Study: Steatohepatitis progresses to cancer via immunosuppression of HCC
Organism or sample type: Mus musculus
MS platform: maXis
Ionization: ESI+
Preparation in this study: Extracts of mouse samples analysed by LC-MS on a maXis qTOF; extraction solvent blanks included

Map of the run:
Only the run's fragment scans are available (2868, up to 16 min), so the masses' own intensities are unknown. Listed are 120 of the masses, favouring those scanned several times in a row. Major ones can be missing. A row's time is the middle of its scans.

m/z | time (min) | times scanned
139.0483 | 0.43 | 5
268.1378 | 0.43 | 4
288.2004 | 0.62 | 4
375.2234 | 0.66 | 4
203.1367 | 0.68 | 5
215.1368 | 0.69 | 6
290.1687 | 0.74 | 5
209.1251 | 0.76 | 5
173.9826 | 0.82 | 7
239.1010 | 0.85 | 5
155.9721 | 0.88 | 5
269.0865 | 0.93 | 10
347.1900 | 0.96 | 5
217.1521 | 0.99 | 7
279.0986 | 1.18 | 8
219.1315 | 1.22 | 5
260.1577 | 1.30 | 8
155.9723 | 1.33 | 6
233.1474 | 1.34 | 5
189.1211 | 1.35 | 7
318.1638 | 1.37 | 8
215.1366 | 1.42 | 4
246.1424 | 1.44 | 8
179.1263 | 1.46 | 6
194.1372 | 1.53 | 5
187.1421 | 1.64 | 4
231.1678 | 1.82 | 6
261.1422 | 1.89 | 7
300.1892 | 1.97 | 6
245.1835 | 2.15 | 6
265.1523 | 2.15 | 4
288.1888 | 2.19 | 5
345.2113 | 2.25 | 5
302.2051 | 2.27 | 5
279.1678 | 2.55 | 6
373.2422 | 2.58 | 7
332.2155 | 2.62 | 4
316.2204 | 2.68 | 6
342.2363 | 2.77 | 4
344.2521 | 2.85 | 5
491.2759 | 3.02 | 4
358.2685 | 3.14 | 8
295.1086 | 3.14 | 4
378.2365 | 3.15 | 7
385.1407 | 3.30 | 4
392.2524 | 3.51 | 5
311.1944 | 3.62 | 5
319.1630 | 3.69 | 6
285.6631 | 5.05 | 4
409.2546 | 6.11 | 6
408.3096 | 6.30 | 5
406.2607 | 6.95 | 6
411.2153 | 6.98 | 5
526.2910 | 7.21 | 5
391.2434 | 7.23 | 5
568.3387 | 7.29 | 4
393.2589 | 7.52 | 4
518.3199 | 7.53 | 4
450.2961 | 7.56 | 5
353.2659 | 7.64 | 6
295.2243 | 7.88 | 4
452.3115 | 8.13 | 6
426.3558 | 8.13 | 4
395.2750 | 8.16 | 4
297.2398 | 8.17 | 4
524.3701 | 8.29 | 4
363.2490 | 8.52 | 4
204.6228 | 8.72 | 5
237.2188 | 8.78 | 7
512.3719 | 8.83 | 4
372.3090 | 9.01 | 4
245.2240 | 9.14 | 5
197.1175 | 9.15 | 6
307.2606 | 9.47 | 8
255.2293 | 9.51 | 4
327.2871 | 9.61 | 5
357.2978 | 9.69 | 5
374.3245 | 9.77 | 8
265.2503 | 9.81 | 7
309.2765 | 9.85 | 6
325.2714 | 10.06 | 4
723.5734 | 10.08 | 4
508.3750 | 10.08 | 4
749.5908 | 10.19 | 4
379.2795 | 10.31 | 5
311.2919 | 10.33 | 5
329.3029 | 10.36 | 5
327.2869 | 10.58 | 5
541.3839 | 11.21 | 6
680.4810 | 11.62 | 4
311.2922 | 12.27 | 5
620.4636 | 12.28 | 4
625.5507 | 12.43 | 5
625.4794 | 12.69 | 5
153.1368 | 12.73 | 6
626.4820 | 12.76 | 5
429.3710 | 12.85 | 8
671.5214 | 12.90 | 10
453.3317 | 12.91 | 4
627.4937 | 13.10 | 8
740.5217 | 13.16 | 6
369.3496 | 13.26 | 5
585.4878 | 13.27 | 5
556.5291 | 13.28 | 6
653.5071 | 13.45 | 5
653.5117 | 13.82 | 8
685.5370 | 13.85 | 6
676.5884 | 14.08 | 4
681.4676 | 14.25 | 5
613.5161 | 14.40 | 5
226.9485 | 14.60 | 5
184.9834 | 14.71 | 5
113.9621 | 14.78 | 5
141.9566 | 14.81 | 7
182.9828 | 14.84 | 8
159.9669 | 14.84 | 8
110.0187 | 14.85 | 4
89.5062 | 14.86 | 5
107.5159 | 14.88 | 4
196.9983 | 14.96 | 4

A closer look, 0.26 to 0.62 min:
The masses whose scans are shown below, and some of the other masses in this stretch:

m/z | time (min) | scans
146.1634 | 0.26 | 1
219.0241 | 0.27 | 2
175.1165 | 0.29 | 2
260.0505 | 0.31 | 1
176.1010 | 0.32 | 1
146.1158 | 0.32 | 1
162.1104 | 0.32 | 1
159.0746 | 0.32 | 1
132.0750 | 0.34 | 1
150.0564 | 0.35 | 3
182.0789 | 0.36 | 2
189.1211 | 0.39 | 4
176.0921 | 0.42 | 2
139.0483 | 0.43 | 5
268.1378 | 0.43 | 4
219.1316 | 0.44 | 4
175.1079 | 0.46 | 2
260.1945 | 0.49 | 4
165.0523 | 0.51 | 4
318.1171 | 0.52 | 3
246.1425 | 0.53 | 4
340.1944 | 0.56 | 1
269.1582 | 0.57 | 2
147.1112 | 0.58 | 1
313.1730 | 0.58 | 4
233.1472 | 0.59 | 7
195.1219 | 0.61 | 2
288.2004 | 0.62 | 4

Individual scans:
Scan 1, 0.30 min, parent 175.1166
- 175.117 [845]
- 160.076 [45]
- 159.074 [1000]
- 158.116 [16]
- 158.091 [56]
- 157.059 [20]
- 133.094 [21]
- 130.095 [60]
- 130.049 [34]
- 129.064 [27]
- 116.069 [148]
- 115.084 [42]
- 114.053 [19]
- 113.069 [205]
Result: Composition C6H15N4O2+; not identified further.

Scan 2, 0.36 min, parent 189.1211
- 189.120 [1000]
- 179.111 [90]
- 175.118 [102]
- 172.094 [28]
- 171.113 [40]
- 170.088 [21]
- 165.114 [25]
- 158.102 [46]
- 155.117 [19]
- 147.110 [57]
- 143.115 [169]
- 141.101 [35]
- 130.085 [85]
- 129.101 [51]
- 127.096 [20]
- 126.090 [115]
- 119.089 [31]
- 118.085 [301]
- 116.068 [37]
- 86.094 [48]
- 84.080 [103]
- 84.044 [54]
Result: C8H17N2O3+; most likely C8H16N2O3 as [M+H]+. No structure assigned. Confidence 0.90. Class: Carboxylic acids and derivatives. A better scan would help confirm this.
Ranked candidates for C8H16N2O3 [M+H]+: Ala-Val, CC(N)C(=O)NC(C(=O)O)C(C)C, p=12% | 2-(3-aminopropanoylamino)-3-methylbutanoic acid, CC(C)C(NC(=O)CCN)C(=O)O, p=10% | N-alpha-acetyllysine, CC(=O)NC(CCCCN)C(=O)O, p=3% | not listed, p=75%
Assigned peaks: 84.044: C4H6NO+ | 84.080: C5H10N+ | 86.094: C5H12N+ | 118.085: C5H12NO2+ | 126.090: C7H12NO+ | 129.101: C6H13N2O+ | 130.085: C6H12NO2+ | 141.101: C7H13N2O+ | 143.115: C7H15N2O+ | 147.110: C6H15N2O2+ | 171.113: C8H15N2O2+ | 172.094: C8H14NO3+ | 189.120: C8H17N2O3+ (precursor)

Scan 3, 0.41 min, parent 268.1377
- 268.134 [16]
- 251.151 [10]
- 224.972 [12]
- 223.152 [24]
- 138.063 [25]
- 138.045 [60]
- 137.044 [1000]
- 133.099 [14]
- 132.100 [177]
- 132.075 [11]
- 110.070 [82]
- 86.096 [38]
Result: Best ion formula, uncertain: C10H22NO7+. This ion alone may not settle the call. Confidence 0.72.
Assigned peaks: 132.100: C6H14NO2+ | 137.044: C4H9O5+ | 268.134: C10H22NO7+ (precursor)

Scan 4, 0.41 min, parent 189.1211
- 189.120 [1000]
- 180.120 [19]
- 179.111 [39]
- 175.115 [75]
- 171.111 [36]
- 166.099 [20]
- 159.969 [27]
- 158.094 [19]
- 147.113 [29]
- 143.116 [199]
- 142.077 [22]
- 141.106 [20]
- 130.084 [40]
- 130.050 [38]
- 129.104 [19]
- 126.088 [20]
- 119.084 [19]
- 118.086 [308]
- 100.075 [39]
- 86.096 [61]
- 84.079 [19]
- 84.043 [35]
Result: C8H17N2O3+; most likely C8H16N2O3 as [M+H]+. No structure assigned. Confidence 0.84. Class: Carboxylic acids and derivatives.
Ranked candidates for C8H16N2O3 [M+H]+: 2-(3-aminopropanoylamino)-3-methylbutanoic acid, CC(C)C(NC(=O)CCN)C(=O)O, p=21% | Ala-Val, CC(N)C(=O)NC(C(=O)O)C(C)C, p=5% | not listed, p=74%
Assigned peaks: 84.043: C4H6NO+ | 84.079: C5H10N+ | 86.096: C5H12N+ | 100.075: C5H10NO+ | 118.086: C5H12NO2+ | 130.050: C5H8NO3+ | 130.084: C6H12NO2+ | 143.116: C7H15N2O+ | 171.111: C8H15N2O2+ | 189.120: C8H17N2O3+ (precursor)

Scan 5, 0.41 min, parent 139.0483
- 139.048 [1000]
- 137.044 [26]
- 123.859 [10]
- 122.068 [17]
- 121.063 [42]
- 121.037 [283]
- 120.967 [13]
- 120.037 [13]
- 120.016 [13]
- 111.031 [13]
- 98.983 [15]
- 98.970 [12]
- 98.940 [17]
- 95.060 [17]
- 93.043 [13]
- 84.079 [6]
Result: C6H7N2O2+; most likely C6H6N2O2 as [M+H]+. No structure assigned. A better scan would help confirm this. Confidence 0.93.
Ranked candidates for C6H6N2O2 [M+H]+: Urocanic acid, O=C(O)C=Cc1cnc[nH]1, p=32% | not listed, p=68%
Assigned peaks: 93.043: C5H5N2+ | 95.060: C5H7N2+ | 121.037: C6H5N2O+ | 139.048: C6H7N2O2+ (precursor)

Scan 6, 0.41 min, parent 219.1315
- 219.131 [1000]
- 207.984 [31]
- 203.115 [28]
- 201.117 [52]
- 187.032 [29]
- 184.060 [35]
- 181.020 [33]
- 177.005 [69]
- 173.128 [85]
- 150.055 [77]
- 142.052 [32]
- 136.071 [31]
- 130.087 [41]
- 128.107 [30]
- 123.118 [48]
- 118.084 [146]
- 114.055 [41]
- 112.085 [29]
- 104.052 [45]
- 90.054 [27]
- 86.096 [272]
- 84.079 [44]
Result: C9H19N2O4+; most likely C9H18N2O4 as [M+H]+. No structure assigned. Confidence 0.74. Class: Carboxylic acids and derivatives. A better scan would help confirm this.
Assigned peaks: 84.079: C5H10N+ | 86.096: C5H12N+ | 90.054: C3H8NO2+ | 114.055: C5H8NO2+ | 118.084: C5H12NO2+ | 128.107: C7H14NO+ | 173.128: C8H17N2O2+ | 219.131: C9H19N2O4+ (precursor)

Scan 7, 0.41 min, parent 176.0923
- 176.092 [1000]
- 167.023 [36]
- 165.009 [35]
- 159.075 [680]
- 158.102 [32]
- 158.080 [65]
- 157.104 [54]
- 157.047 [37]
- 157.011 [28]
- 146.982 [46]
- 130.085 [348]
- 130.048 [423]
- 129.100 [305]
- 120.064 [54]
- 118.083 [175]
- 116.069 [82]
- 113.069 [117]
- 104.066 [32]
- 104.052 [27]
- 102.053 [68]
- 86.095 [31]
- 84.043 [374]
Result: Composition C7H14NO4+; not identified further.

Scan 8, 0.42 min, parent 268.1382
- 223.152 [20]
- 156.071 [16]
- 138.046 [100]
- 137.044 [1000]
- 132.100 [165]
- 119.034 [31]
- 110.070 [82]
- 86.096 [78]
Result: Best ion formula, uncertain: C10H22NO7+. This ion alone may not settle the call. Confidence 0.73.
Assigned peaks: 86.096: C5H12N+ | 132.100: C6H14NO2+ | 137.044: C4H9O5+

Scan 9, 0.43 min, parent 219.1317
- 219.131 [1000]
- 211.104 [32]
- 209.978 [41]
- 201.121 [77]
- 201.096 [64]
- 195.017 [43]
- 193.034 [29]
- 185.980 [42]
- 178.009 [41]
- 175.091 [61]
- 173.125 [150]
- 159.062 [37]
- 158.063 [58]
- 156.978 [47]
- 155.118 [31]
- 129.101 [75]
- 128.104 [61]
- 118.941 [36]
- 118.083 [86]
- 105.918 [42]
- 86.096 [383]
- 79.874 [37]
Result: C9H19N2O4+; most likely C9H18N2O4 as [M+H]+. No structure assigned.

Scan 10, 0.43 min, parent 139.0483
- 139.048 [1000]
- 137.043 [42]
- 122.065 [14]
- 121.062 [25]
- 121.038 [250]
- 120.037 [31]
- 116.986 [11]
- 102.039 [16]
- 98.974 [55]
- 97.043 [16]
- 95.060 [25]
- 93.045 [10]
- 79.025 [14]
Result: C6H7N2O2+; most likely C6H6N2O2 as [M+H]+. No structure assigned. A better scan would help confirm this. Confidence 0.93.
Ranked candidates for C6H6N2O2 [M+H]+: Urocanic acid, O=C(O)C=Cc1cnc[nH]1, p=32% | not listed, p=68%
Assigned peaks: 93.045: C5H5N2+ | 95.060: C5H7N2+ | 121.038: C6H5N2O+

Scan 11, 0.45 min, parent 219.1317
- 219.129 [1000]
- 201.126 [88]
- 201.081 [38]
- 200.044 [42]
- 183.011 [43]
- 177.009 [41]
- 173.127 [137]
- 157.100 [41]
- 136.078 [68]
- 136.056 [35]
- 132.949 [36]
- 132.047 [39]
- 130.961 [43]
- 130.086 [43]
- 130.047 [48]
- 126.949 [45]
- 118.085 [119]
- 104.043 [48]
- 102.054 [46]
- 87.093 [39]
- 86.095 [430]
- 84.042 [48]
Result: Mass differences fit CH2O2 to 173.127. By mass alone: 118.085 C5H12NO2+, 102.054 C4H8NO2+, 86.095 C5H12N+. Ranked ion formulas (unconfirmed): C9H19N2O4+ 0.34.

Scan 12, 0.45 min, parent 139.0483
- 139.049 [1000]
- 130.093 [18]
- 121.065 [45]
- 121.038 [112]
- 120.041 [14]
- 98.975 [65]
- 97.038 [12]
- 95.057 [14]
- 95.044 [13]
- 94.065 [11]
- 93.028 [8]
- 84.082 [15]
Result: C6H7N2O2+; most likely C6H6N2O2 as [M+H]+. No structure assigned.

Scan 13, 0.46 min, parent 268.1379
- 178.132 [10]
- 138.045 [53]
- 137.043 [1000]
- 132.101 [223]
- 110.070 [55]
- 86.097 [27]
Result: Best ion formula, uncertain: C10H22NO7+. This ion alone may not settle the call. Confidence 0.76.
Assigned peaks: 132.101: C6H14NO2+ | 137.043: C4H9O5+

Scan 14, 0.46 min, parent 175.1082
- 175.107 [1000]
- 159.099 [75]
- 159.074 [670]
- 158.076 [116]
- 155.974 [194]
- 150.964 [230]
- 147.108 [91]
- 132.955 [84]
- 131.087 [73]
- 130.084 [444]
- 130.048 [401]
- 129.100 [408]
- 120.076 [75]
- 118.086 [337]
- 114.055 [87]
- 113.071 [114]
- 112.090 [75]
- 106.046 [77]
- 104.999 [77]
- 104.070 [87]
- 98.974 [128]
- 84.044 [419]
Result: Best ion formula, uncertain: C7H15N2O3+. Confidence 0.68.
Assigned peaks: 84.044: C4H6NO+ | 104.070: C4H10NO2+ | 113.071: C5H9N2O+ | 114.055: C5H8NO2+ | 118.086: C5H12NO2+ | 129.100: C6H13N2O+ | 130.048: C5H8NO3+ | 130.084: C6H12NO2+ | 159.074: C6H11N2O3+ | 175.107: C7H15N2O3+ (precursor)

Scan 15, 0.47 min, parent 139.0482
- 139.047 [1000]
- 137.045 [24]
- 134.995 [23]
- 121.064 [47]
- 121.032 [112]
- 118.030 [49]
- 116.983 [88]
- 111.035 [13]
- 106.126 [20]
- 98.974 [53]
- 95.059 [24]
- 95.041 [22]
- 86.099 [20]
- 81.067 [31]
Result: Composition C6H7N2O2+; not identified further. A better scan would help confirm this.

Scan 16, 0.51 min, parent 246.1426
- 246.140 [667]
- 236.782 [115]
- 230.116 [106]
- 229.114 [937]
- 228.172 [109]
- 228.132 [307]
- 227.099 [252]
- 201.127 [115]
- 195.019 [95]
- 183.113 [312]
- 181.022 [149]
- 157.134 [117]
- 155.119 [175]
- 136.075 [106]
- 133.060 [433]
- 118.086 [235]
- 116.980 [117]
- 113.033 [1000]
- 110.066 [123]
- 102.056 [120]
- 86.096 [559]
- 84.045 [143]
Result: Best ion formula, uncertain: C10H20N3O4+. Confidence 0.66. Class: Carboxylic acids and derivatives.
Assigned peaks: 84.045: C4H6NO+ | 86.096: C5H12N+ | 113.033: C4H5N2O2+ | 118.086: C5H12NO2+ | 133.060: C4H9N2O3+ | 136.075: C8H10NO+ | 228.132: C10H18N3O3+ | 229.114: C10H17N2O4+ | 246.140: C10H20N3O4+ (precursor)

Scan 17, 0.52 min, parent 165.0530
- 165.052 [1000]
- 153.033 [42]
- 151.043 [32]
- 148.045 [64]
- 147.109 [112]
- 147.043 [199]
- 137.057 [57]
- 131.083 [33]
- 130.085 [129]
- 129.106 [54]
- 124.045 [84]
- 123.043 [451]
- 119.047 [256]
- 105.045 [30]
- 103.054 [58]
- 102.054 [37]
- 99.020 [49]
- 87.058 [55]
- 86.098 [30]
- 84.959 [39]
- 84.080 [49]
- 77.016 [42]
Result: Mass differences fit H2O to 147.043, CO to 137.057, C2H2O to 123.043, CH2O2 to 119.047. By mass alone: 102.054 C4H8NO2+.

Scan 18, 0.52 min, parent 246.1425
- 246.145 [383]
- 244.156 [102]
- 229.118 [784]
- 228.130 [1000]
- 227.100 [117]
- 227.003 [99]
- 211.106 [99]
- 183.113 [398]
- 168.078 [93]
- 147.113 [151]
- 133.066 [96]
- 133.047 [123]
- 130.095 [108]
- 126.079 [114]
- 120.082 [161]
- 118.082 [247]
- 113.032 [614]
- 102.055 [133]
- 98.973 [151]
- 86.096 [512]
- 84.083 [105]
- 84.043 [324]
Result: Best ion formula, uncertain: C10H20N3O4+. Confidence 0.56.
Assigned peaks: 84.043: C4H6NO+ | 86.096: C5H12N+ | 102.055: C4H8NO2+ | 113.032: C4H5N2O2+ | 130.095: C5H12N3O+ | 133.047: C5H9O4+ | 183.113: C9H15N2O2+ | 211.106: C10H15N2O3+ | 229.118: C10H17N2O4+

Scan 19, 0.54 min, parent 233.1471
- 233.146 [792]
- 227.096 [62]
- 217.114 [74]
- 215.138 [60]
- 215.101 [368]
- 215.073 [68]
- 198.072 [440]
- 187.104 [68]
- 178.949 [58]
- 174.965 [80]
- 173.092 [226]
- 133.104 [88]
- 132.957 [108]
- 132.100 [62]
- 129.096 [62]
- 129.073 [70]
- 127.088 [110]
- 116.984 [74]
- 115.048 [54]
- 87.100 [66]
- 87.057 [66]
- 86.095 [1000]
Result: Best ion formula, uncertain: C10H21N2O4+.

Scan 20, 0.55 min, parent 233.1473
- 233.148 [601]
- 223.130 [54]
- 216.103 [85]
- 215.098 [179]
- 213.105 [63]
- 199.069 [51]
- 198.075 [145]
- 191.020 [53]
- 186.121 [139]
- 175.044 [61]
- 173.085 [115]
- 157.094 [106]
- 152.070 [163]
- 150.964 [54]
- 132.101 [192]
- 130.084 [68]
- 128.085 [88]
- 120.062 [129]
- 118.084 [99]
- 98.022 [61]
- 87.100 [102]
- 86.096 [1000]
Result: C10H21N2O4+; most likely C10H20N2O4 as [M+H]+. No structure assigned. Confidence 0.76. Class: Carboxylic acids and derivatives. A better scan would help confirm this.
Assigned peaks: 86.096: C5H12N+ | 98.022: C4H4NO2+ | 118.084: C5H12NO2+ | 130.084: C6H12NO2+ | 132.101: C6H14NO2+ | 152.070: C8H10NO2+ | 157.094: C7H13N2O2+ | 233.148: C10H21N2O4+ (precursor)

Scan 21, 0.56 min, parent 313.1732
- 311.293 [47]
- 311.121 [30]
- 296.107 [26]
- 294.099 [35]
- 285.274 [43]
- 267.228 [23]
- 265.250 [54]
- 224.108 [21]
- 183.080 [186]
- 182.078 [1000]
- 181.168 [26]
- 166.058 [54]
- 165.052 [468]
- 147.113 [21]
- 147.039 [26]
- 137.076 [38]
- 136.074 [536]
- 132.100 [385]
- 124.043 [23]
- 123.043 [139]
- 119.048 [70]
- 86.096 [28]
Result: Ranked ion formulas (unconfirmed): C15H25N2O5+ 0.49.

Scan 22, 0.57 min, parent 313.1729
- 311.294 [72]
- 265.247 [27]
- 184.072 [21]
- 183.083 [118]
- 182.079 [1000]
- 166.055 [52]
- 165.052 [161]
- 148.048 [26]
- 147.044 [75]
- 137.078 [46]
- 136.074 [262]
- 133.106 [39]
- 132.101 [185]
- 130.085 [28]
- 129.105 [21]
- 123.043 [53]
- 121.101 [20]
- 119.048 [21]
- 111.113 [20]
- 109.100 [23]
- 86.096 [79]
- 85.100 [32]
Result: By mass alone: 86.096 C5H12N+. Ranked ion formulas (unconfirmed): C15H25N2O5+ 0.23.

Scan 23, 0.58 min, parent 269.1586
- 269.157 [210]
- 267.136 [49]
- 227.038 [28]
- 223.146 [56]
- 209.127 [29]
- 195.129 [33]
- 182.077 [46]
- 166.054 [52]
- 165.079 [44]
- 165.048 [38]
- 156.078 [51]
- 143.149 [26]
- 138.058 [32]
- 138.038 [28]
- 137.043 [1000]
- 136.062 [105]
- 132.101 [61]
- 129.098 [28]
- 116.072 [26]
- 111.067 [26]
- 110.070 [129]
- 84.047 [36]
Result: C12H21N4O3+; most likely C12H20N4O3 as [M+H]+. No structure assigned. Confidence 0.82. Class: Carboxylic acids and derivatives. A better scan would help confirm this.
Ranked candidates for C12H20N4O3 [M+H]+: Histidinyl-Leucine, CC(C)CC(NC(=O)C(N)Cc1c[nH]cn1)C(=O)O, p=17% | Histidinyl-Isoleucine, CCC(C)C(NC(=O)C(N)Cc1c[nH]cn1)C(=O)O, p=11% | not listed, p=72%
Assigned peaks: 110.070: C5H8N3+ | 132.101: C6H14NO2+ | 137.043: C5H5N4O+ | 156.078: C11H10N+ | 269.157: C12H21N4O3+ (precursor)

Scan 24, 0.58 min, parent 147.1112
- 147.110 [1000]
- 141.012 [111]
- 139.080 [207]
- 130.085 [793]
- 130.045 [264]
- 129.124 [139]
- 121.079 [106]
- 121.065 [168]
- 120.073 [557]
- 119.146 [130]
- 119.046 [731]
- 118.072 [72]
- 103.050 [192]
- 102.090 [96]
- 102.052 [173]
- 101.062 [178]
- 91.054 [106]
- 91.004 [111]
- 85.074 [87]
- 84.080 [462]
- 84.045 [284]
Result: Best ion formula, uncertain: C6H15N2O2+.

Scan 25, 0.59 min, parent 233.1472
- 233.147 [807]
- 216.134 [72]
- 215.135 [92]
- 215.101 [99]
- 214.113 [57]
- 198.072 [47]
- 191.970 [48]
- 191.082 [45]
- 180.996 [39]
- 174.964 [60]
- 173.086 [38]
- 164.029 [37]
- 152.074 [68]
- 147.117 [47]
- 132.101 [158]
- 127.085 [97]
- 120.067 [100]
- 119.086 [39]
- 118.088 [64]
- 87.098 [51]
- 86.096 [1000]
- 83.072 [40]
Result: Best ion formula, uncertain: C10H21N2O4+. Confidence 0.57. Class: Carboxylic acids and derivatives.
Assigned peaks: 86.096: C5H12N+ | 127.085: C6H11N2O+ | 132.101: C6H14NO2+ | 215.135: C10H19N2O3+ | 233.147: C10H21N2O4+ (precursor)

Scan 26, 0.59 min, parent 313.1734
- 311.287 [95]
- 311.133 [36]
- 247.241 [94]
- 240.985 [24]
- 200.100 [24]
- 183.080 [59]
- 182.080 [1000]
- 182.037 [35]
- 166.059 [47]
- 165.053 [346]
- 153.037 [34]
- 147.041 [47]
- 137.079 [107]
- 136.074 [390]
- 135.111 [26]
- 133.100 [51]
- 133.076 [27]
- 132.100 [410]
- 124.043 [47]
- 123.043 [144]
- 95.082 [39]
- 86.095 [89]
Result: By mass alone: 86.095 C5H12N+. Ranked ion formulas (unconfirmed): C15H25N2O5+ 0.44.

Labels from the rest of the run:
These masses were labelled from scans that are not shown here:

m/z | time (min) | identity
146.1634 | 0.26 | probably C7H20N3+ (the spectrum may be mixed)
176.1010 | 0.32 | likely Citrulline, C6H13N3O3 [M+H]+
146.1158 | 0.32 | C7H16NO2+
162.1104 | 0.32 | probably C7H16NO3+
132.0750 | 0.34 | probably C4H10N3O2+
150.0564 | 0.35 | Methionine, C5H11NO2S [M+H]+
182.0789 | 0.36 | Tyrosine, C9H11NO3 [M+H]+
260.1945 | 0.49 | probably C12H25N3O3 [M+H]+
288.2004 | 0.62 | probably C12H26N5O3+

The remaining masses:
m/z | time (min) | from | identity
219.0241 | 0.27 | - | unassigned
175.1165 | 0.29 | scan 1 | probably C6H15N4O2+
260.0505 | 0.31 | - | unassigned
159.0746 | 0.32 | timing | probably [M+H-NH3]+ of the molecule that gives 176.1010 (likely Citrulline)
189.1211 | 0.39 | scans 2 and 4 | probably C8H16N2O3 [M+H]+
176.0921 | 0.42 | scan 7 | probably C7H14NO4+
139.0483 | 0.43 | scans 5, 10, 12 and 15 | probably C6H6N2O2 [M+H]+
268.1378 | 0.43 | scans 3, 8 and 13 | tentatively C10H22NO7+
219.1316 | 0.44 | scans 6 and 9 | probably C9H18N2O4 [M+H]+
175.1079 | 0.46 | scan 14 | tentatively C7H15N2O3+
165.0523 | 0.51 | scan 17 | unassigned
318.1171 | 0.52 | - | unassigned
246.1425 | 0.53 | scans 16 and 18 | tentatively C10H20N3O4+
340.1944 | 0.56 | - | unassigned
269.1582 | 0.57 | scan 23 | probably C12H20N4O3 [M+H]+
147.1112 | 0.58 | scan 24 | tentatively C6H15N2O2+
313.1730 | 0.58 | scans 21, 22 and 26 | unassigned
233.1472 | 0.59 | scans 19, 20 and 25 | probably C10H20N2O4 [M+H]+
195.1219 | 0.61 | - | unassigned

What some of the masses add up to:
- At 0.32 min, 2 masses probably come from one molecule, likely Citrulline (C6H13N3O3): 176.1010 [M+H]+ and 159.0746 [M+H-NH3]+.